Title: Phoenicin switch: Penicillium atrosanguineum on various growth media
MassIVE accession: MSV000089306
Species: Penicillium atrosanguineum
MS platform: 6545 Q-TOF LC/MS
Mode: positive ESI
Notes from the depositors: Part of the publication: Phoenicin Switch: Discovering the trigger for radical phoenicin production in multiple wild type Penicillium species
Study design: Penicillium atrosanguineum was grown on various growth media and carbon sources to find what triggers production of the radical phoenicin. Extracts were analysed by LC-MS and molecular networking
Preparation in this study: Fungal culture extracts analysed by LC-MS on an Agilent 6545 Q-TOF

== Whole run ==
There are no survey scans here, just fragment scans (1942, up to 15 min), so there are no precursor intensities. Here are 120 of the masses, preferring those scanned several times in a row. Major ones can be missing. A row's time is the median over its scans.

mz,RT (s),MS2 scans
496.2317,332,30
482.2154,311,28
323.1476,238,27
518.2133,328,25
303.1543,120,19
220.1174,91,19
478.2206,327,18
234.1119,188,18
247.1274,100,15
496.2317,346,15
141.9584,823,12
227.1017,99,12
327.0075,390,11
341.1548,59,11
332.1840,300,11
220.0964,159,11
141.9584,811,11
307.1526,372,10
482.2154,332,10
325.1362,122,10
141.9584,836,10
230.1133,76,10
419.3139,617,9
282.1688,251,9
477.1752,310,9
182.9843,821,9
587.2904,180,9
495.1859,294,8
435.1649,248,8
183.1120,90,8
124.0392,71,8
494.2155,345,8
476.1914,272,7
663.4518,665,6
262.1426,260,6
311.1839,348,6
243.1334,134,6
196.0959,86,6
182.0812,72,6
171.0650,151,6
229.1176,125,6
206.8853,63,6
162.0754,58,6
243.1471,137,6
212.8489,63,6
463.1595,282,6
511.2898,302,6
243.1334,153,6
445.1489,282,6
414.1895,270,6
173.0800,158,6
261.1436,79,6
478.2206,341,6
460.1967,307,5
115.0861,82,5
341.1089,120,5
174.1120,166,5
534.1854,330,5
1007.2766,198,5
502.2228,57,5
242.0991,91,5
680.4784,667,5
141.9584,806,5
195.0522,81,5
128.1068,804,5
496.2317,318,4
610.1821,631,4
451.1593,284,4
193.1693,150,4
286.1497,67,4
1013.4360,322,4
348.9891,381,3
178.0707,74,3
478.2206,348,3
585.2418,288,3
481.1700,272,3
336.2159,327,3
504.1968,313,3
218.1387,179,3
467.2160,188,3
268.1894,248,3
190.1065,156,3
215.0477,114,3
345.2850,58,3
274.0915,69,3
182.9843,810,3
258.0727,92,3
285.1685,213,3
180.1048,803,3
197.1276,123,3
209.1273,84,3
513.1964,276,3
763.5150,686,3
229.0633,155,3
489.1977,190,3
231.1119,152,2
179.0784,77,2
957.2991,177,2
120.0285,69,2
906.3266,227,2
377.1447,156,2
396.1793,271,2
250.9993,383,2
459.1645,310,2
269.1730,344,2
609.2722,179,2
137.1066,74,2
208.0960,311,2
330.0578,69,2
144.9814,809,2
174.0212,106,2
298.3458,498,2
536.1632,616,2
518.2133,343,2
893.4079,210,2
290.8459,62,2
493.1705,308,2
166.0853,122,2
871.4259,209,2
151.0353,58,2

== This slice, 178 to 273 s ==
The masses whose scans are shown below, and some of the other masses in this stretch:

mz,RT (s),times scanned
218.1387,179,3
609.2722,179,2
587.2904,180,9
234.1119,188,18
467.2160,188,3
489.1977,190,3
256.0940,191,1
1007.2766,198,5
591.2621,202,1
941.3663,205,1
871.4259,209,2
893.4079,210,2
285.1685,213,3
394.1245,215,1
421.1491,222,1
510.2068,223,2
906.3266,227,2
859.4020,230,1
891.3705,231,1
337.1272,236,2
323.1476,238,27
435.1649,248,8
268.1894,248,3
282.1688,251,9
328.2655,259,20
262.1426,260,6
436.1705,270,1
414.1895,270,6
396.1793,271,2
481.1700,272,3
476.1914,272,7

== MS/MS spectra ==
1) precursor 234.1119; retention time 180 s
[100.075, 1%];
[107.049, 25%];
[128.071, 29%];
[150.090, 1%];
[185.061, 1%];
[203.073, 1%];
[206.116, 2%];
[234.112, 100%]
Ion formula C13H16NO3+; adduct and structure open. Confidence 0.99.
Fragment ions: 107.049 C7H7O+; 128.071 C6H10NO2+; 234.112 precursor

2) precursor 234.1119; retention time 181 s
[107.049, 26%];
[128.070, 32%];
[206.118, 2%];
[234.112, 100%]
Ion formula C13H16NO3+; adduct and structure open. Confidence 1.00.
Fragment ions: 107.049 C7H7O+; 128.070 C6H10NO2+; 206.118 C12H16NO2+ (CO lost); 234.112 precursor

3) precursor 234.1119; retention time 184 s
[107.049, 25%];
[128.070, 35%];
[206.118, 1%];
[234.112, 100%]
Ion formula C13H16NO3+; adduct and structure open. Confidence 0.99.
Fragment ions: 107.049 C7H7O+; 128.070 C6H10NO2+; 234.112 precursor

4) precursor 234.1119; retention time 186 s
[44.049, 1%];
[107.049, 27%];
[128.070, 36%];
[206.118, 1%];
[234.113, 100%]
Ion formula C13H16NO3+; adduct and structure open. Confidence 1.00.
Fragment ions: 107.049 C7H7O+; 128.070 C6H10NO2+; 234.113 precursor

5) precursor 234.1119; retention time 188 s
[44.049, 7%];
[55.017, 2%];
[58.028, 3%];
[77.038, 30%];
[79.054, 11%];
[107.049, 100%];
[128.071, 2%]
Ion formula C13H16NO3+; adduct and structure open. Confidence 1.00.
Fragment ions: 44.049 C2H6N+; 77.038 C6H5+; 79.054 C6H7+; 107.049 C7H7O+

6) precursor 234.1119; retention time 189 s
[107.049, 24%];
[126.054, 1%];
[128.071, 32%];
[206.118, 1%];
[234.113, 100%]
Ion formula C13H16NO3+; adduct and structure open. Confidence 0.99.
Fragment ions: 107.049 C7H7O+; 128.071 C6H10NO2+; 206.118 C12H16NO2+ (CO lost); 234.113 precursor

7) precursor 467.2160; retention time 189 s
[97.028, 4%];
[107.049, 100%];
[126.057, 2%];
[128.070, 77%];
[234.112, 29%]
Formula only (level 4): C26H30N2O6, [M+H]+.
Fragment ions: 97.028 C5H5O2+; 107.049 C7H7O+; 128.070 C6H10NO2+; 234.112 C13H16NO3+

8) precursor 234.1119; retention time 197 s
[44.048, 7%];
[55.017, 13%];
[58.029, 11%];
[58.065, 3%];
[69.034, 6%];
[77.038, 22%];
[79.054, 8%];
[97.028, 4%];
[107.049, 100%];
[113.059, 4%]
C13H16NO3+; most likely C13H15NO3 as [M+H]+. No structure assigned. Confidence 0.94.
Fragment ions: 44.048 C2H6N+; 58.029 C2H4NO+; 69.034 C4H5O+; 77.038 C6H5+; 79.054 C6H7+; 107.049 C7H7O+

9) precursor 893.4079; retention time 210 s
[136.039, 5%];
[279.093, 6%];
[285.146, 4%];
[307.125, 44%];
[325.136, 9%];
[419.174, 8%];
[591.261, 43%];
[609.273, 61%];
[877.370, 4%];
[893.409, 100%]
C39H62N6NaO16+; most likely C39H62N6O16 as [M+Na]+. No structure assigned. Confidence 0.90.
Chance of each structure for C39H62N6O16 [M+Na]+: CC(=O)NC(CCCN(O)C(=O)C=C(C)CCOC(=O)C(CCCN(O)C(=O)C=C(C)CCOC(=O)C(CCCN(O)C(=O)C=C(C)CCO)NC(C)=O)NC(C)=O)C(=O)O (in silico), p=0.22; not listed, p=0.78
Fragment ions: 136.039 C7H6NO2+; 279.093 C8H15N4O7+; 307.125 C10H19N4O7+; 893.409 precursor

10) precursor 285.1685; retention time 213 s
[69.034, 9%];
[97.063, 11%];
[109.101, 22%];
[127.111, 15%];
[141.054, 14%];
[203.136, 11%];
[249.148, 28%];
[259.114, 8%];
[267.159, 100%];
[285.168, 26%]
C15H25O5+; most likely C15H24O5 as [M+H]+. No structure assigned. Confidence 0.96.
Chance of each structure for C15H24O5 [M+H]+: 6-(2,9-dihydroxynonyl)-4-hydroxy-3-methyl-2H-pyran-2-one, Cc1c(O)cc(CC(O)CCCCCCCO)oc1=O, p=0.23; not listed, p=0.77
Fragment ions: 69.034 C4H5O+; 109.101 C8H13+; 127.111 C8H15O+; 141.054 C7H9O3+; 249.148 C15H21O3+ (2 H2O lost); 267.159 C15H23O4+ (H2O lost); 285.168 precursor

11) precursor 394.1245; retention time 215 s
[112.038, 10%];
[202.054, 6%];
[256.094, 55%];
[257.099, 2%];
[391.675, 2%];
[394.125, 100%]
Best ion formula, uncertain: C20H21NNaO6+. Confidence 0.86.
Fragment ions: 112.038 C5H6NO2+; 256.094 C13H15NNaO3+; 394.125 precursor

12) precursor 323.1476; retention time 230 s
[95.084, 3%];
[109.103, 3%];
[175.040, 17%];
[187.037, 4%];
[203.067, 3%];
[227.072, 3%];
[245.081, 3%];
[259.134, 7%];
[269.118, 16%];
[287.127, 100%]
C17H23O6+; most likely C17H22O6 as [M+H]+. No structure assigned. Confidence 0.92.
Fragment ions: 175.040 C10H7O3+; 269.118 C17H17O3+ (3 H2O lost); 287.127 C17H19O4+ (2 H2O lost)

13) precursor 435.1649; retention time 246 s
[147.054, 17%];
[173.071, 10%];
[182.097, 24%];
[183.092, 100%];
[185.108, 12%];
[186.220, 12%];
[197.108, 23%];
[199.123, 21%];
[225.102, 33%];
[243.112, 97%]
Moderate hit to Tryptoquivaline Q, CC1(C)NC2N(C1=O)c1ccccc1C2(O)CC(C(=O)O)n1cnc2ccccc2c1=O; C23H22N4O5 as [M+H]+. The formula is firmer than the structure. Class: Organoheterocyclic compounds > Diazanaphthalenes.
Fragment ions: 173.071 C10H9N2O+; 182.097 C13H12N+; 183.092 C12H11N2+; 185.108 C12H13N2+; 197.108 C13H13N2+; 199.123 C13H15N2+; 225.102 C14H13N2O+; 243.112 C14H15N2O2+

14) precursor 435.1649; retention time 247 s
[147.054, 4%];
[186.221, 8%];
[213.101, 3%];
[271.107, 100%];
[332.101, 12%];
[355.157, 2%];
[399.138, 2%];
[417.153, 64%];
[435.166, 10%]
Neutral formula C23H22N4O5 ([M+H]+); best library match Tryptoquivaline Q, SMILES CC1(C)NC2N(C1=O)c1ccccc1C2(O)CC(C(=O)O)n1cnc2ccccc2c1=O. A positional isomer or stereoisomer could give the same spectrum. (Organoheterocyclic compounds > Diazanaphthalenes).
Fragment ions: 213.101 C13H13N2O+; 271.107 C15H15N2O3+; 435.166 precursor

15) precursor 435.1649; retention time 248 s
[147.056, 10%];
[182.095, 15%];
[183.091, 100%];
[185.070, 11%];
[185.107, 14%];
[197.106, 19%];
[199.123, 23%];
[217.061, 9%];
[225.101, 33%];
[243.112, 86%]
Tryptoquivaline Q, C23H22N4O5, [M+H]+, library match (level 2). SMILES CC1(C)NC2N(C1=O)c1ccccc1C2(O)CC(C(=O)O)n1cnc2ccccc2c1=O. Compound class: Diazanaphthalenes.
Fragment ions: 147.056 C8H7N2O+; 182.095 C10H14O3+•; 183.091 C12H11N2+; 185.070 C11H9N2O+; 185.107 C12H13N2+; 199.123 C13H15N2+; 217.061 C11H9N2O3+; 243.112 C14H15N2O2+

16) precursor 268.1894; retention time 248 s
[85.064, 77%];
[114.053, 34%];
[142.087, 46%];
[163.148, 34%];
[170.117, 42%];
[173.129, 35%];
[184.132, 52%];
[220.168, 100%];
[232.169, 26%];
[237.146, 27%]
C15H26NO3+; most likely C15H25NO3 as [M+H]+. No structure assigned. Confidence 0.82.
Fragment ions: 142.087 C7H12NO2+; 163.148 C12H19+; 170.117 C9H16NO2+ (C6H10O lost); 184.132 C10H18NO2+ (C5H8O lost); 232.169 C15H22NO+ (2 H2O lost)

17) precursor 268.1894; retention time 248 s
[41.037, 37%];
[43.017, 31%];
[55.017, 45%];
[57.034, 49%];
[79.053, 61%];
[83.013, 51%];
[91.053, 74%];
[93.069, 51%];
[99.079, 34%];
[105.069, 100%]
Ion formula C15H26NO3+; adduct and structure open. Confidence 0.99.
Fragment ions: 43.017 C2H3O+; 57.034 C3H5O+; 79.053 C6H7+; 83.013 C4H3O2+; 93.069 C7H9+; 105.069 C8H9+

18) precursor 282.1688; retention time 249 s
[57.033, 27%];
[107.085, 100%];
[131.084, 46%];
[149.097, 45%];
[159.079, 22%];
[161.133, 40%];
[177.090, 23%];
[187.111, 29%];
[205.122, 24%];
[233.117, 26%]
Ion formula C15H24NO4+; adduct and structure open. Confidence 1.00.
Fragment ions: 57.033 C3H5O+; 107.085 C8H11+; 149.097 C10H13O+; 161.133 C12H17+; 177.090 C11H13O2+; 187.111 C13H15O+; 205.122 C13H17O2+ (C2H7NO2 lost); 233.117 C14H17O3+

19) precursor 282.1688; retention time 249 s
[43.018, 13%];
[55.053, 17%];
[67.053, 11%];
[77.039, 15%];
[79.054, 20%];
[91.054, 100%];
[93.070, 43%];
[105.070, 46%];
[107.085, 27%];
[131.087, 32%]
Ion formula C15H24NO4+; adduct and structure open. Confidence 1.00.
Fragment ions: 43.018 C2H3O+; 55.053 C4H7+; 77.039 C6H5+; 79.054 C6H7+; 91.054 C7H7+; 93.070 C7H9+; 105.070 C8H9+; 107.085 C8H11+

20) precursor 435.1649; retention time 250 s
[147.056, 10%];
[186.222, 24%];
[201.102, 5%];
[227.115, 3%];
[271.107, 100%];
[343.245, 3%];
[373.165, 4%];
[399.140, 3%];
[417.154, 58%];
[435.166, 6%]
Neutral formula C23H22N4O5 ([M+H]+); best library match Tryptoquivaline Q, SMILES c1nc2ccccc2c(=O)n1C(CC1(O)c2ccccc2N2C(=O)C(C)(C)NC21)C(=O)O. (Diazanaphthalenes).
Fragment ions: 147.056 C8H7N2O+; 271.107 C15H15N2O3+; 417.154 C23H21N4O4+ (H2O lost); 435.166 precursor

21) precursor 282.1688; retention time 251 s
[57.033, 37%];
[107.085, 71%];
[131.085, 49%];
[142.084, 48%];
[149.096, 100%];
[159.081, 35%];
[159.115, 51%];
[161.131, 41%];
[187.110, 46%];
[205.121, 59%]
Ion formula C15H24NO4+; adduct and structure open. A better scan would help confirm this. Confidence 0.97.
Fragment ions: 57.033 C3H5O+; 107.085 C8H11+; 131.085 C10H11+; 149.096 C10H13O+

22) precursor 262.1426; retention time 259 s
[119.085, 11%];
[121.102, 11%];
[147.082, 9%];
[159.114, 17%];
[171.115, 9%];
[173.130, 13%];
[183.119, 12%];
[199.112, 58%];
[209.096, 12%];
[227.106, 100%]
Ion formula C15H20NO3+; adduct and structure open. Confidence 1.00.
Fragment ions: 119.085 C9H11+; 121.102 C9H13+; 199.112 C14H15O+ (CH5NO2 lost); 209.096 C15H13O+ (2 H2O + NH3 lost); 227.106 C15H15O2+ (H2O + NH3 lost)

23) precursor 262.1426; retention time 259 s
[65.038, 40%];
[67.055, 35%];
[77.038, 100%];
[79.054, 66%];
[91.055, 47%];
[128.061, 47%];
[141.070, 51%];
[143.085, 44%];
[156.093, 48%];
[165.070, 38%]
Ion formula C15H20NO3+; adduct and structure open. Confidence 0.99.
Fragment ions: 65.038 C5H5+; 77.038 C6H5+; 79.054 C6H7+; 91.055 C7H7+; 128.061 C10H8+•; 141.070 C11H9+; 143.085 C11H11+; 156.093 C12H12+•; 165.070 C13H9+

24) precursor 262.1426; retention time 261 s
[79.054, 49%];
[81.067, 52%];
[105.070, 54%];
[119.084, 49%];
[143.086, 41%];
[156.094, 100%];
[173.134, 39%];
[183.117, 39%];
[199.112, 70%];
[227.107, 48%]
Best ion formula, uncertain: C15H20NO3+. Confidence 0.87.
Chance of each structure for C15H16O3 [M+NH4]+: Dehydrozaluzanin c, C=C1C(=O)OC2C1CCC(=C)C1CC(=O)C(=C)C12, p=0.14; C=C1C(=O)OC2c3c(C)c(O)cc(C)c3CCC12, p=0.10; not listed, p=0.76
Fragment ions: 79.054 C6H7+; 105.070 C8H9+; 143.086 C11H11+; 156.094 C12H12+•; 183.117 C14H15+ (CH5NO3 lost); 199.112 C14H15O+ (CH5NO2 lost); 227.107 C15H15O2+ (H2O + NH3 lost)

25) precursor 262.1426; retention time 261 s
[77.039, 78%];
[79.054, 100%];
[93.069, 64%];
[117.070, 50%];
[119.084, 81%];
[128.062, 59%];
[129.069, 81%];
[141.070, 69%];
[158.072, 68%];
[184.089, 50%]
Best ion formula, uncertain: C15H20NO3+. Confidence 0.85.
Fragment ions: 77.039 C6H5+; 79.054 C6H7+; 93.069 C7H9+; 117.070 C9H9+; 128.062 C10H8+•; 141.070 C11H9+; 158.072 C11H10O+•; 184.089 C13H12O+•

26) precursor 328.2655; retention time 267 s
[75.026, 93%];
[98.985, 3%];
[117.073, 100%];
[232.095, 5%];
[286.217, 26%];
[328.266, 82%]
Ranked ion formulas (unconfirmed): C19H38NOS+ 0.29.

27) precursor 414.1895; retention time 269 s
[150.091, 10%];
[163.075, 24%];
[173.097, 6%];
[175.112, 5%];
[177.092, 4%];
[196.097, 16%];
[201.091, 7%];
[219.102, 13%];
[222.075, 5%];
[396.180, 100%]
C23H28NO6+; most likely C23H27NO6 as [M+H]+. No structure assigned. Confidence 0.90.
Fragment ions: 150.091 C9H12NO+; 163.075 C10H11O2+; 173.097 C12H13O+; 175.112 C12H15O+; 177.092 C11H13O2+; 196.097 C10H14NO3+; 201.091 C13H13O2+; 219.102 C13H15O3+; 222.075 C11H12NO4+; 396.180 C23H26NO5+ (H2O lost)

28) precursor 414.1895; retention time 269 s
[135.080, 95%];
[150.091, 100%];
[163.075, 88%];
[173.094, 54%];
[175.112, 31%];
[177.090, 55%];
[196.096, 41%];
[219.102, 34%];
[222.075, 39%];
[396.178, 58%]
C23H28NO6+; most likely C23H27NO6 as [M+H]+. No structure assigned. Confidence 0.93.
Fragment ions: 135.080 C9H11O+; 150.091 C9H12NO+; 163.075 C10H11O2+; 175.112 C12H15O+; 177.090 C11H13O2+; 196.096 C10H14NO3+; 219.102 C13H15O3+

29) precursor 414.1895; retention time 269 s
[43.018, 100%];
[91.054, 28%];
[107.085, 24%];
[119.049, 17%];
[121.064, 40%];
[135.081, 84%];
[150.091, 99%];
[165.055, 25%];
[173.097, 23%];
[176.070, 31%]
C23H28NO6+; most likely C23H27NO6 as [M+H]+. No structure assigned. Confidence 0.92. Likely class: Carboxylic acids and derivatives.
Fragment ions: 43.018 C2H3O+; 91.054 C7H7+; 107.085 C8H11+; 119.049 C8H7O+; 135.081 C9H11O+; 150.091 C9H12NO+; 165.055 C9H9O3+; 176.070 C10H10NO2+

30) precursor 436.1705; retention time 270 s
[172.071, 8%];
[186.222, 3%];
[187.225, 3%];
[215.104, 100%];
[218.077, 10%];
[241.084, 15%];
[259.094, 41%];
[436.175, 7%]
Elutes with scan 27, and the two masses fit one molecule, C23H27NO6, as [M+H]+ there and [M+Na]+ here. The ion is then C23H27NNaO6+.
Fragment ions: 215.104 C12H16NaO2+; 241.084 C13H14NaO3+; 259.094 C13H16NaO4+; 436.175 precursor

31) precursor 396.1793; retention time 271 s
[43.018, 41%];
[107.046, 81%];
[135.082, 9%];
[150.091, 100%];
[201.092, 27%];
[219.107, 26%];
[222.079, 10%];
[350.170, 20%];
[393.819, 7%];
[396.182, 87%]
Comes out with scan 27, and together they fit one molecule, C23H27NO6, as [M+H]+ there and [M+H-H2O]+ here. The ion is then C23H26NO5+.

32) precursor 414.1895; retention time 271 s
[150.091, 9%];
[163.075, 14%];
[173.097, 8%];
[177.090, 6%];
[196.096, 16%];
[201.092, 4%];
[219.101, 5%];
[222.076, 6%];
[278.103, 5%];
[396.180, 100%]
C23H28NO6+; most likely C23H27NO6 as [M+H]+. No structure assigned. Confidence 0.90.
Fragment ions: 150.091 C9H12NO+; 163.075 C10H11O2+; 173.097 C12H13O+; 177.090 C11H13O2+; 196.096 C10H14NO3+; 201.092 C13H13O2+; 219.101 C13H15O3+; 222.076 C11H12NO4+; 278.103 C14H16NO5+; 396.180 C23H26NO5+ (H2O lost)

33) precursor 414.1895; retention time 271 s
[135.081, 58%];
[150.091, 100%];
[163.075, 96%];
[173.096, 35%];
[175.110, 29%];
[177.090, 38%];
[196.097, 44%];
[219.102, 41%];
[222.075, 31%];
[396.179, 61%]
C23H28NO6+; most likely C23H27NO6 as [M+H]+. No structure assigned. Confidence 0.94.
Fragment ions: 135.081 C9H11O+; 150.091 C9H12NO+; 163.075 C10H11O2+; 173.096 C12H13O+; 177.090 C11H13O2+; 196.097 C10H14NO3+; 219.102 C13H15O3+

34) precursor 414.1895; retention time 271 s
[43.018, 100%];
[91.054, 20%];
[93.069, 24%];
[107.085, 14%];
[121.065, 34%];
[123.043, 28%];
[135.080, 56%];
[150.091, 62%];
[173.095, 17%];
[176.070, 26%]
C23H28NO6+; most likely C23H27NO6 as [M+H]+. No structure assigned. Confidence 0.93. Likely class: Carboxylic acids and derivatives.
Fragment ions: 43.018 C2H3O+; 91.054 C7H7+; 93.069 C7H9+; 107.085 C8H11+; 121.065 C8H9O+; 123.043 C7H7O2+; 135.080 C9H11O+; 150.091 C9H12NO+; 176.070 C10H10NO2+

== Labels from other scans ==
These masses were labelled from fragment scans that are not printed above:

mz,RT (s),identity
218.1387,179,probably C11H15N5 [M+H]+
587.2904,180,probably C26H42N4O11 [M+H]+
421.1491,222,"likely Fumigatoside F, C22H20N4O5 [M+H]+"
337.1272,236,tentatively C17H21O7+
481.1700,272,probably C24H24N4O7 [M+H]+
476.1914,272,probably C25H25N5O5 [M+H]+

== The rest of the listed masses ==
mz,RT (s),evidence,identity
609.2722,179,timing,probably [M+Na]+ of the molecule that gives 587.2904 (C26H42N4O11)
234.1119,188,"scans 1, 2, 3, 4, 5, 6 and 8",probably C13H15NO3 [M+H]+
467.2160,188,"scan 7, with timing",probably [2M+H]+ of the molecule that gives 234.1119 (C13H15NO3)
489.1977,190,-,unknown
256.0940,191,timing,probably [M+Na]+ of the molecule that gives 234.1119 (C13H15NO3)
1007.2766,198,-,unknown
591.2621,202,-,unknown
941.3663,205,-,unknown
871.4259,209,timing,probably [M+H]+ of the molecule that gives 893.4079 (C39H62N6O16)
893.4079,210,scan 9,probably C39H62N6O16 [M+Na]+
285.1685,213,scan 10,probably C15H24O5 [M+H]+
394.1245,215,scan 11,tentatively C20H21NNaO6+
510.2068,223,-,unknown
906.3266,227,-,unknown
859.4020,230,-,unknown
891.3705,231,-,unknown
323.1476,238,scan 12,probably C17H22O6 [M+H]+
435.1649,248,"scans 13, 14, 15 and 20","putatively Tryptoquivaline Q, C23H22N4O5 [M+H]+"
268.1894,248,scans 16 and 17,probably C15H25NO3 [M+H]+
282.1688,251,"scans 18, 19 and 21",C15H24NO4+
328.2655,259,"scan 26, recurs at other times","unknown (perhaps background, or a peak's tail)"
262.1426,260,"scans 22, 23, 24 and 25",C15H20NO3+
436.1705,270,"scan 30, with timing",probably [M+Na]+ of the molecule that gives 414.1895 (C23H27NO6)
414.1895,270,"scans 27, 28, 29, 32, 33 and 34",probably C23H27NO6 [M+H]+
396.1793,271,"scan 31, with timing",probably [M+H-H2O]+ of the molecule that gives 414.1895 (C23H27NO6)

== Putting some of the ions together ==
- At 180 s, 2 masses probably come from one molecule, C26H42N4O11: 587.2904 [M+H]+ and 609.2722 [M+Na]+.
- At 188 s, 3 masses probably come from one molecule, C13H15NO3: 234.1119 [M+H]+, 256.0940 [M+Na]+ and 467.2160 [2M+H]+.
- At 210 s, 2 masses probably come from one molecule, C39H62N6O16: 893.4079 [M+Na]+ and 871.4259 [M+H]+.
- At 270 s, 3 masses probably come from one molecule, C23H27NO6: 414.1895 [M+H]+, 436.1705 [M+Na]+ and 396.1793 [M+H-H2O]+.